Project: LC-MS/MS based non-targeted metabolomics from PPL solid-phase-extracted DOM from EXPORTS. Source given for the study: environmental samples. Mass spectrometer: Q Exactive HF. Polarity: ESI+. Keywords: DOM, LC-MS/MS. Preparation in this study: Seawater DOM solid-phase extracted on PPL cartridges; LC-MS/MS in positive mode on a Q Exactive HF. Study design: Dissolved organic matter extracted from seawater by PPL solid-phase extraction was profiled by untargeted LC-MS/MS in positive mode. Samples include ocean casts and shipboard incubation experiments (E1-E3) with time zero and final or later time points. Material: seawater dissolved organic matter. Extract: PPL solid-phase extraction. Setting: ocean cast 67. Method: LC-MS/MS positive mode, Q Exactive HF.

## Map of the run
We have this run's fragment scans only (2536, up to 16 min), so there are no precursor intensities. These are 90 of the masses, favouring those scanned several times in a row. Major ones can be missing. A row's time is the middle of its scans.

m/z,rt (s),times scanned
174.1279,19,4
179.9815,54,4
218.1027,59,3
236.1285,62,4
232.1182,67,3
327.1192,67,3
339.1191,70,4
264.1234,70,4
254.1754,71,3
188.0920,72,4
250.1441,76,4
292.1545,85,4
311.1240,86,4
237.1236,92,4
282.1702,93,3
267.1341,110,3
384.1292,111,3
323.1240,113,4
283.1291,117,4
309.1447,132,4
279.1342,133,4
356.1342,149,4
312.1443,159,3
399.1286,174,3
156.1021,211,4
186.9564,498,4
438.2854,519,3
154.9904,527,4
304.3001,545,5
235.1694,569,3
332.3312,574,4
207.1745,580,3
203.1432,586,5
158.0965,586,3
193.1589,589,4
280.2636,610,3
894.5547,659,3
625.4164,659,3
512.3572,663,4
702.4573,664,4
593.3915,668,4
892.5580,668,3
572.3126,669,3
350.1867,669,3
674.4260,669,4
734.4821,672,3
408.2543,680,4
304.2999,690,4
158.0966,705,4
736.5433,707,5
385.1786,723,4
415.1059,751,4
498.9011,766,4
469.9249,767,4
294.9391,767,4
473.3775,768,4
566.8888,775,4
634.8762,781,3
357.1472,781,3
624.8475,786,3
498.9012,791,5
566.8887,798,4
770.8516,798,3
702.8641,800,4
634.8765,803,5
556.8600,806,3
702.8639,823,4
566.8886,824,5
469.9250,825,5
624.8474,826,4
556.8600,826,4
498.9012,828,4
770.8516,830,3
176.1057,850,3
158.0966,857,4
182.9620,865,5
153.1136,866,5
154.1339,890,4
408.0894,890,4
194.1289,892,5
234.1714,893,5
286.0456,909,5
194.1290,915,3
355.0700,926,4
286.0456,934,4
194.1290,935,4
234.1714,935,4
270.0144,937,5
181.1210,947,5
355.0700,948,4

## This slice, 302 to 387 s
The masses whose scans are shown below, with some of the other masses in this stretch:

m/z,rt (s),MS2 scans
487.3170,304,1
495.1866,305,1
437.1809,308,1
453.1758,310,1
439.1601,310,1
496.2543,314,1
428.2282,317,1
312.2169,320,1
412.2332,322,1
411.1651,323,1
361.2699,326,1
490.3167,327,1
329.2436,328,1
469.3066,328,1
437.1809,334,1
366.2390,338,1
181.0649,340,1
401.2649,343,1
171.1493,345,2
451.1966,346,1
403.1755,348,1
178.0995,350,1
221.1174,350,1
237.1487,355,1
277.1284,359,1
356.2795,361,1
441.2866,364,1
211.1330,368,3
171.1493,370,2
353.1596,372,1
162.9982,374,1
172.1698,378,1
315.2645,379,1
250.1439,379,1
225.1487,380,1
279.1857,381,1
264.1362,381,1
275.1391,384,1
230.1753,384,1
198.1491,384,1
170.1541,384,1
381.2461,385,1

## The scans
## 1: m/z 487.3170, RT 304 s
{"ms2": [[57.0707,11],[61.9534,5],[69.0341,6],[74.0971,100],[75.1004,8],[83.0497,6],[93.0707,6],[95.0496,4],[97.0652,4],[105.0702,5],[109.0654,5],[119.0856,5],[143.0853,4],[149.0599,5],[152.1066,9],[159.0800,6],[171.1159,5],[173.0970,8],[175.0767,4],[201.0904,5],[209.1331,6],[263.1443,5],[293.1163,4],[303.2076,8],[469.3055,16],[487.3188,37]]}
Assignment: Ion formula C28H43N2O5+; adduct and structure open. Estimated probability 0.98.
Peak assignments:
  57.0707: C4H9+
  69.0341: C4H5O+
  74.0971: C4H12N+
  83.0497: C5H7O+
  93.0707: C7H9+
  95.0496: C6H7O+
  97.0652: C6H9O+
  105.0702: C8H9+
  109.0654: C7H9O+
  119.0856: C9H11+
  143.0853: C11H11+
  149.0599: C9H9O2+
  152.1066: C9H14NO+
  159.0800: C11H11O+
  173.0970: C12H13O+
  175.0767: C11H11O2+
  209.1331: C16H17+
  263.1443: C19H19O+
  303.2076: C18H27N2O2+
  487.3188: precursor

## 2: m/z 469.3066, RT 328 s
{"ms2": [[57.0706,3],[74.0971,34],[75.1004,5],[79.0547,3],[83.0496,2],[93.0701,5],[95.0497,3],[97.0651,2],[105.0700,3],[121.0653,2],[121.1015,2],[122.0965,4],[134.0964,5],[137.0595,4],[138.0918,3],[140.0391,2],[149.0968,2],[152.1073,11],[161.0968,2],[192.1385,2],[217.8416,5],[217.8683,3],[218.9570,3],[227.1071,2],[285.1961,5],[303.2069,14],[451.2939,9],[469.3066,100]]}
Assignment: Best ion formula, uncertain: C28H41N2O4+. Estimated probability 0.79.
Peak assignments:
  57.0706: C4H9+
  74.0971: C4H12N+
  79.0547: C6H7+
  83.0496: C5H7O+
  93.0701: C7H9+
  95.0497: C6H7O+
  97.0651: C6H9O+
  105.0700: C8H9+
  121.0653: C8H9O+
  121.1015: C9H13+
  122.0965: C8H12N+
  134.0964: C9H12N+
  137.0595: C8H9O2+
  138.0918: C8H12NO+
  149.0968: C10H13O+
  152.1073: C9H14NO+
  161.0968: C11H13O+
  192.1385: C12H18NO+
  227.1071: C15H15O2+
  303.2069: C18H27N2O2+
  469.3066: precursor

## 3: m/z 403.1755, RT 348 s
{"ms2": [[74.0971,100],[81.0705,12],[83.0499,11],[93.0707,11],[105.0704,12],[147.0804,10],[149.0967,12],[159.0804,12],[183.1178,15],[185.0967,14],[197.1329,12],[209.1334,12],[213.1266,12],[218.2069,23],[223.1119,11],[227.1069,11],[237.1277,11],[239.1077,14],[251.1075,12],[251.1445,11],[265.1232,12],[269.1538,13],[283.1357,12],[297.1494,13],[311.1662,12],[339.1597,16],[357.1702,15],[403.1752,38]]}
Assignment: Ion formula C22H27O7+; adduct and structure open. Estimated probability 0.91.
Possible structures for C22H26O7 [M+H]+ (probability):
  CC(=O)OCC12C(=O)CC(C)C3(CC(c4ccoc4)OC3=O)C1CCCC21CO1: 0.18
  C=C1C(=O)C23C4CC5C(C)(C=O)CCCC5(C(=O)O4)C2C(OC(C)=O)CC1C3O: 0.04
  none of these: 0.78
Peak assignments:
  81.0705: C6H9+
  83.0499: C5H7O+
  93.0707: C7H9+
  105.0704: C8H9+
  147.0804: C10H11O+
  149.0967: C10H13O+
  159.0804: C11H11O+
  183.1178: C14H15+
  185.0967: C13H13O+
  197.1329: C15H17+
  209.1334: C16H17+
  223.1119: C16H15O+
  227.1069: C15H15O2+
  237.1277: C17H17O+
  239.1077: C16H15O2+
  251.1075: C17H15O2+
  251.1445: C18H19O+
  265.1232: C18H17O2+
  269.1538: C18H21O2+
  297.1494: C19H21O3+
  311.1662: C20H23O3+
  339.1597: C21H23O4+
  357.1702: C21H25O5+
  403.1752: precursor

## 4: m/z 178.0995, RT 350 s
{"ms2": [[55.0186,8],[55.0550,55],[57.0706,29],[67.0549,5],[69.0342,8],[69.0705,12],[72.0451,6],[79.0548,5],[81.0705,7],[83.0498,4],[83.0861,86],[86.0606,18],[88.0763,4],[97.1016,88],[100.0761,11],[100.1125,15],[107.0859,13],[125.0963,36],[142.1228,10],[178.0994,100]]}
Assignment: C8H17ClNO+; most likely C8H16ClNO as [M+H]+. No structure assigned. Estimated probability 0.89.
Possible structures for C8H16ClNO [M+H]+ (probability):
  8-chlorooctanamide, NC(=O)CCCCCCCCl: 0.34
  3-chlorooctanamide, CCCCCC(Cl)CC(N)=O: 0.06
  none of these: 0.60
Peak assignments:
  55.0186: C3H3O+
  55.0550: C4H7+
  57.0706: C4H9+
  67.0549: C5H7+
  69.0342: C4H5O+
  69.0705: C5H9+
  72.0451: C3H6NO+
  79.0548: C6H7+
  81.0705: C6H9+
  83.0498: C5H7O+
  83.0861: C6H11+
  86.0606: C4H8NO+
  88.0763: C4H10NO+
  97.1016: C7H13+
  100.0761: C5H10NO+
  100.1125: C6H14N+
  142.1228: C8H16NO+
  178.0994: precursor

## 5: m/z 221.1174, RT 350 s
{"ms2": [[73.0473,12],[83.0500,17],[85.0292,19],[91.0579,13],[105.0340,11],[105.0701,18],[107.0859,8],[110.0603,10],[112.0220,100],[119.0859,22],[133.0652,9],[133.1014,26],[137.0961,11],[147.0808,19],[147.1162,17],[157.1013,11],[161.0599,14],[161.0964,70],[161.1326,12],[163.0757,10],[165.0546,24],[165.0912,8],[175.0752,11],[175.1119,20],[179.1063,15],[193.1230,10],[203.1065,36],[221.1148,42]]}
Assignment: Ion formula C13H17O3+; adduct and structure open. Estimated probability 1.00.
Peak assignments:
  83.0500: C5H7O+
  85.0292: C4H5O2+
  105.0340: C7H5O+
  105.0701: C8H9+
  107.0859: C8H11+
  119.0859: C9H11+
  133.0652: C9H9O+
  133.1014: C10H13+
  137.0961: C9H13O+
  147.0808: C10H11O+
  157.1013: C12H13+
  161.0599: C10H9O2+
  161.0964: C11H13O+
  163.0757: C10H11O2+
  165.0546: C9H9O3+
  165.0912: C10H13O2+
  175.0752: C11H11O2+
  175.1119: C12H15O+
  193.1230: C12H17O2+
  203.1065: C13H15O2+

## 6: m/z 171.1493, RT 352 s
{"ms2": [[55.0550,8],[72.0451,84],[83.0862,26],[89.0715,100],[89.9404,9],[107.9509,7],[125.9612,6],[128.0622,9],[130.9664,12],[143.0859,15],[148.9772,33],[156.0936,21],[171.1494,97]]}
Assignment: [M+H]+ of C9H18N2O; best candidate, uncertain: 3-Cyclohexyl-1,1-dimethylurea, CN(C)C(=O)NC1CCCCC1. Estimated probability 0.55.
Possible structures for C9H18N2O [M+H]+ (probability):
  3-Cyclohexyl-1,1-dimethylurea, CN(C)C(=O)NC1CCCCC1: 0.55
  none of these: 0.45
Peak assignments:
  55.0550: C4H7+
  72.0451: C3H6NO+
  83.0862: C6H11+
  89.0715: C3H9N2O+
  171.1494: precursor

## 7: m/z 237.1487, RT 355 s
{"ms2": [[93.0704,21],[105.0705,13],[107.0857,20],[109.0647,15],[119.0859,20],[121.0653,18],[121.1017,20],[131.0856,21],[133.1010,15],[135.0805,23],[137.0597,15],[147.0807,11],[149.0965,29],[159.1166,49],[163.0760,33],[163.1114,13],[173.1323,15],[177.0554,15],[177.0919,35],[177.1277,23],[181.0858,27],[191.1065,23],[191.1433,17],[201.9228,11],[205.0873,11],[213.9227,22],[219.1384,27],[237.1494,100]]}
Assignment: C14H21O3+; most likely C14H20O3 as [M+H]+. No structure assigned. Estimated probability 0.80.
Peak assignments:
  93.0704: C7H9+
  105.0705: C8H9+
  107.0857: C8H11+
  109.0647: C7H9O+
  119.0859: C9H11+
  121.0653: C8H9O+
  121.1017: C9H13+
  131.0856: C10H11+
  133.1010: C10H13+
  135.0805: C9H11O+
  137.0597: C8H9O2+
  147.0807: C10H11O+
  149.0965: C10H13O+
  159.1166: C12H15+
  163.0760: C10H11O2+
  163.1114: C11H15O+
  173.1323: C13H17+
  177.0919: C11H13O2+
  177.1277: C12H17O+
  181.0858: C10H13O3+
  191.1065: C12H15O2+
  191.1433: C13H19O+
  219.1384: C14H19O2+
  237.1494: precursor

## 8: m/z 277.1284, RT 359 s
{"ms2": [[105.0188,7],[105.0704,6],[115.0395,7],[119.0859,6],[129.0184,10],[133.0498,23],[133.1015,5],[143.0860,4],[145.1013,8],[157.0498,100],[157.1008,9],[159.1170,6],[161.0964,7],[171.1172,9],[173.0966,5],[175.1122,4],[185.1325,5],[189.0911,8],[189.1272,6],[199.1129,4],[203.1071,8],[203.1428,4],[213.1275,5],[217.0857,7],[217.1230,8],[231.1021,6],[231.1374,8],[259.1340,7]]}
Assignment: [M+H]+ of C12H20O7; best candidate, uncertain: Triethyl citrate, CCOC(=O)CC(O)(CC(=O)OCC)C(=O)OCC. Estimated probability 0.62.
Possible structures for C12H20O7 [M+H]+ (probability):
  Triethyl citrate, CCOC(=O)CC(O)(CC(=O)OCC)C(=O)OCC: 0.62
  none of these: 0.38
Peak assignments:
  105.0188: C3H5O4+
  105.0704: C8H9+
  115.0395: C5H7O3+
  119.0859: C9H11+
  129.0184: C5H5O4+
  133.0498: C5H9O4+
  133.1015: C10H13+
  143.0860: C11H11+
  145.1013: C11H13+
  157.0498: C7H9O4+
  161.0964: C11H13O+

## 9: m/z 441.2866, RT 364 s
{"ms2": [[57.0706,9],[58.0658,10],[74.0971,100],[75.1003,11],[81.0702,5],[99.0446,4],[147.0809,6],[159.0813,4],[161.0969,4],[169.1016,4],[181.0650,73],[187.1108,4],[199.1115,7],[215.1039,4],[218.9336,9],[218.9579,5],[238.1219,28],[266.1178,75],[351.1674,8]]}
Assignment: By mass alone: 81.0702 C6H9+, 74.0971 C4H12N+, 58.0658 C3H8N+, 57.0706 C4H9+. Ranked ion formulas (unconfirmed): C25H37N4O3+ 0.18. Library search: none.

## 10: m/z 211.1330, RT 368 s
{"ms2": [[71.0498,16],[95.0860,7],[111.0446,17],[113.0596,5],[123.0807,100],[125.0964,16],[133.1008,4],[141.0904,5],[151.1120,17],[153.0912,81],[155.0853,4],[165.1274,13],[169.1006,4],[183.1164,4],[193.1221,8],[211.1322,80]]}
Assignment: Ion formula C12H19O3+; adduct and structure open. Estimated probability 1.00.
Peak assignments:
  71.0498: C4H7O+
  95.0860: C7H11+
  111.0446: C6H7O2+
  113.0596: C6H9O2+
  123.0807: C8H11O+
  125.0964: C8H13O+
  133.1008: C10H13+
  151.1120: C10H15O+
  153.0912: C9H13O2+
  165.1274: C11H17O+
  193.1221: C12H17O2+
  211.1322: precursor

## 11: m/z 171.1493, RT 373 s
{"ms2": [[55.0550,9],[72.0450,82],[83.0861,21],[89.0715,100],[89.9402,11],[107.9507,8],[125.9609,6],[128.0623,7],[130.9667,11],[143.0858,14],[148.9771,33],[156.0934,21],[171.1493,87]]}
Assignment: [M+H]+ of C9H18N2O; best candidate, uncertain: 3-Cyclohexyl-1,1-dimethylurea, CN(C)C(=O)NC1CCCCC1. Estimated probability 0.55.
Possible structures for C9H18N2O [M+H]+ (probability):
  3-Cyclohexyl-1,1-dimethylurea, CN(C)C(=O)NC1CCCCC1: 0.55
  none of these: 0.45
Peak assignments:
  55.0550: C4H7+
  72.0450: C3H6NO+
  83.0861: C6H11+
  89.0715: C3H9N2O+
  171.1493: precursor

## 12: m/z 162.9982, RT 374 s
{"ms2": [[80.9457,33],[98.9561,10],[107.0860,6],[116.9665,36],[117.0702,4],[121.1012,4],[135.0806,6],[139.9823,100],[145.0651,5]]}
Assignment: Reads as inorganic or metal-containing ion. This scan alone may not settle the call. Estimated probability 0.78.

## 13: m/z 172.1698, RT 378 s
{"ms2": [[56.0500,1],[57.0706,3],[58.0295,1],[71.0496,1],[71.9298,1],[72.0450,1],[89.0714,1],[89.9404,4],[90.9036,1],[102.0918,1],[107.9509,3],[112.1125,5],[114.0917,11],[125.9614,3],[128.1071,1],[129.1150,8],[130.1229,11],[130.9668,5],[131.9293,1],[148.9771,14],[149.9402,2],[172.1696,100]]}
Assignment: Ion formula C10H22NO+; adduct and structure open. Estimated probability 0.98.
Peak assignments:
  56.0500: C3H6N+
  57.0706: C4H9+
  58.0295: C2H4NO+
  71.0496: C4H7O+
  72.0450: C3H6NO+
  102.0918: C5H12NO+
  112.1125: C7H14N+
  114.0917: C6H12NO+
  128.1071: C7H14NO+
  130.1229: C7H16NO+
  172.1696: precursor

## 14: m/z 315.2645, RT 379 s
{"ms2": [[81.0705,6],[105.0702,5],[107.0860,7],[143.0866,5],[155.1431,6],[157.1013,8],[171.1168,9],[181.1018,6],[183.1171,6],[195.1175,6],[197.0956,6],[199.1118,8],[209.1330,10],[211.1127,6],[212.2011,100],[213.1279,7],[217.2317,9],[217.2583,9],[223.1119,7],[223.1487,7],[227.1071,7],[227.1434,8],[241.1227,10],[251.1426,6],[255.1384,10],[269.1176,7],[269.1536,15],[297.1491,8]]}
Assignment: C17H35N2O3+; most likely C17H34N2O3 as [M+H]+. No structure assigned. Estimated probability 0.84.
Possible structures (probability):
  2-[3-(decanoylamino)propyl-dimethylazaniumyl]acetate, CCCCCCCCCC(=O)NCCC[N+](C)(C)CC(=O)[O-] as [M+H]+: 0.18
  carboxymethyl-[3-(decanoylamino)propyl]-dimethylazanium, CCCCCCCCCC(=O)NCCC[N+](C)(C)CC(=O)O as [M]+: 0.12
  none of these: 0.70
Peak assignments:
  81.0705: C6H9+
  105.0702: C8H9+
  107.0860: C8H11+
  143.0866: C11H11+
  155.1431: C10H19O+
  157.1013: C12H13+
  171.1168: C13H15+
  212.2011: C13H26NO+

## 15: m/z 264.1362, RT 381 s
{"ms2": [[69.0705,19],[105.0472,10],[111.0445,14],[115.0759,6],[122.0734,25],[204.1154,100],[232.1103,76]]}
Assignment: Best ion formula, uncertain: C12H23ClNO3+. Estimated probability 0.60.
Peak assignments:
  69.0705: C5H9+
  105.0472: C5H10Cl+
  111.0445: C6H7O2+
  115.0759: C6H11O2+
  122.0734: C5H13ClN+
  204.1154: C10H19ClNO+
  232.1103: C11H19ClNO2+

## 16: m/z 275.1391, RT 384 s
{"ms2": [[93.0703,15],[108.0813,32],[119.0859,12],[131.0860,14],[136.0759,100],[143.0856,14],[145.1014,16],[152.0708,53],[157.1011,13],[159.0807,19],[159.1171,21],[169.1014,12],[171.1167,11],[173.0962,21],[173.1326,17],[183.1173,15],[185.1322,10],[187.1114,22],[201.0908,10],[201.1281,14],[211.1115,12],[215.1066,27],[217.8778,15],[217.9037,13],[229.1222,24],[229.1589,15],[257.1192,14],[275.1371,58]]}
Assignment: Ranked ion formulas (unconfirmed): C15H19N2O3+ 0.87. If right, neutral C15H18N2O3, [M+H]+. Assuming C15H19N2O3+: fragments: 215.1066 C14H15O2+, 201.1281 C14H17O+, 201.0908 C13H13O2+, 185.1322 C14H17+, 183.1173 C14H15+, 173.1326 C13H17+, 173.0962 C12H13O+, 171.1167 C13H15+, 169.1014 C13H13+, 159.1171 C12H15+, 159.0807 C11H11O+, 157.1011 C12H13+, 152.0708 C8H10NO2+, 145.1014 C11H13+, 143.0856 C11H11+, 136.0759 C8H10NO+, 131.0860 C10H11+, 119.0859 C9H11+, 108.0813 C7H10N+, 93.0703 C7H9+. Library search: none.

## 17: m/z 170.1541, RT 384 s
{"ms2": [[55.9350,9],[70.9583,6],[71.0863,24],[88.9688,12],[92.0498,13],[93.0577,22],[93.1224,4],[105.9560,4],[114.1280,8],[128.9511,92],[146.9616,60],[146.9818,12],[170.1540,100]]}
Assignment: Best ion formula, uncertain: C10H20NO+. May be an in-source fragment.

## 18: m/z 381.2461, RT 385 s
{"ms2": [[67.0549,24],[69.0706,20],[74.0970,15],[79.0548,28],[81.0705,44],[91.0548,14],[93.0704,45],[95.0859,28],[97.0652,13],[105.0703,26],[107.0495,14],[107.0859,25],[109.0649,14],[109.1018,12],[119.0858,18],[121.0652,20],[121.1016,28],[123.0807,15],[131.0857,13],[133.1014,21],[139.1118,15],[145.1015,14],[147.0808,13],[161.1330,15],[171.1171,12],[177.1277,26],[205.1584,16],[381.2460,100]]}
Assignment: By mass alone: 171.1171 C13H15+, 161.1330 C12H17+, 145.1015 C11H13+, 139.1118 C9H15O+, 133.1014 C10H13+, 131.0857 C10H11+, 123.0807 C8H11O+, 121.1016 C9H13+, 121.0652 C8H9O+, 119.0858 C9H11+, 109.1018 C8H13+, 109.0649 C7H9O+, 107.0859 C8H11+, 107.0495 C7H7O+, 105.0703 C8H9+, 97.0652 C6H9O+, 95.0859 C7H11+, 93.0704 C7H9+, 91.0548 C7H7+, 81.0705 C6H9+, 79.0548 C6H7+, 74.0970 C4H12N+, 69.0706 C5H9+, 67.0549 C5H7+. Often a marker: 91.0548 (benzyl or tropylium); isomers are possible. No formula scored well. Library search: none.

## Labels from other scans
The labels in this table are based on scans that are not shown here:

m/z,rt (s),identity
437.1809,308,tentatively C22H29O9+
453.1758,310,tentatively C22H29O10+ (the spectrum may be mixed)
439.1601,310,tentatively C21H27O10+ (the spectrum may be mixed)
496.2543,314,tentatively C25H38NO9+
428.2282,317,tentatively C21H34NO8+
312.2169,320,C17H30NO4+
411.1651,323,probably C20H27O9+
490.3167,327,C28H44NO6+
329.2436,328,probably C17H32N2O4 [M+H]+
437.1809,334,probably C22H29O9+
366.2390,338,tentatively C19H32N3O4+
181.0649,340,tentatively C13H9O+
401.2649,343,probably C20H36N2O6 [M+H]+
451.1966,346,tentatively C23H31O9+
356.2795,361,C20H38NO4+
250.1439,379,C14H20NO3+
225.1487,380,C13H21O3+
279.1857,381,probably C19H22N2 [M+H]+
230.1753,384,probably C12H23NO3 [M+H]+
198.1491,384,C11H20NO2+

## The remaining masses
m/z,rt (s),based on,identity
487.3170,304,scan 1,C28H43N2O5+
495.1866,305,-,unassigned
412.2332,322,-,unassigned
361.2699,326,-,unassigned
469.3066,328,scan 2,tentatively C28H41N2O4+
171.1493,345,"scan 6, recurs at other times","tentatively 3-Cyclohexyl-1,1-dimethylurea, C9H18N2O [M+H]+ (perhaps background, or a peak's tail)"
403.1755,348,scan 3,C22H27O7+
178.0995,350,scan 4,probably C8H16ClNO [M+H]+
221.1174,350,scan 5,C13H17O3+
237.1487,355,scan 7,probably C14H20O3 [M+H]+
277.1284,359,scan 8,"tentatively Triethyl citrate, C12H20O7 [M+H]+, usually a lab contaminant"
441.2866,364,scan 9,unassigned
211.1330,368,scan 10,C12H19O3+
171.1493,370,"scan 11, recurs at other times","tentatively 3-Cyclohexyl-1,1-dimethylurea, C9H18N2O [M+H]+ (perhaps background, or a peak's tail)"
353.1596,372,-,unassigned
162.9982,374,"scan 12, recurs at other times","probably an inorganic or metal-containing ion (perhaps background, or a peak's tail)"
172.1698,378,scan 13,C10H22NO+
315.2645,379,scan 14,probably C17H34N2O3 [M+H]+
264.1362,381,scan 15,tentatively C12H23ClNO3+
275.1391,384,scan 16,unassigned
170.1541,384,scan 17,tentatively C10H20NO+
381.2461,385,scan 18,unassigned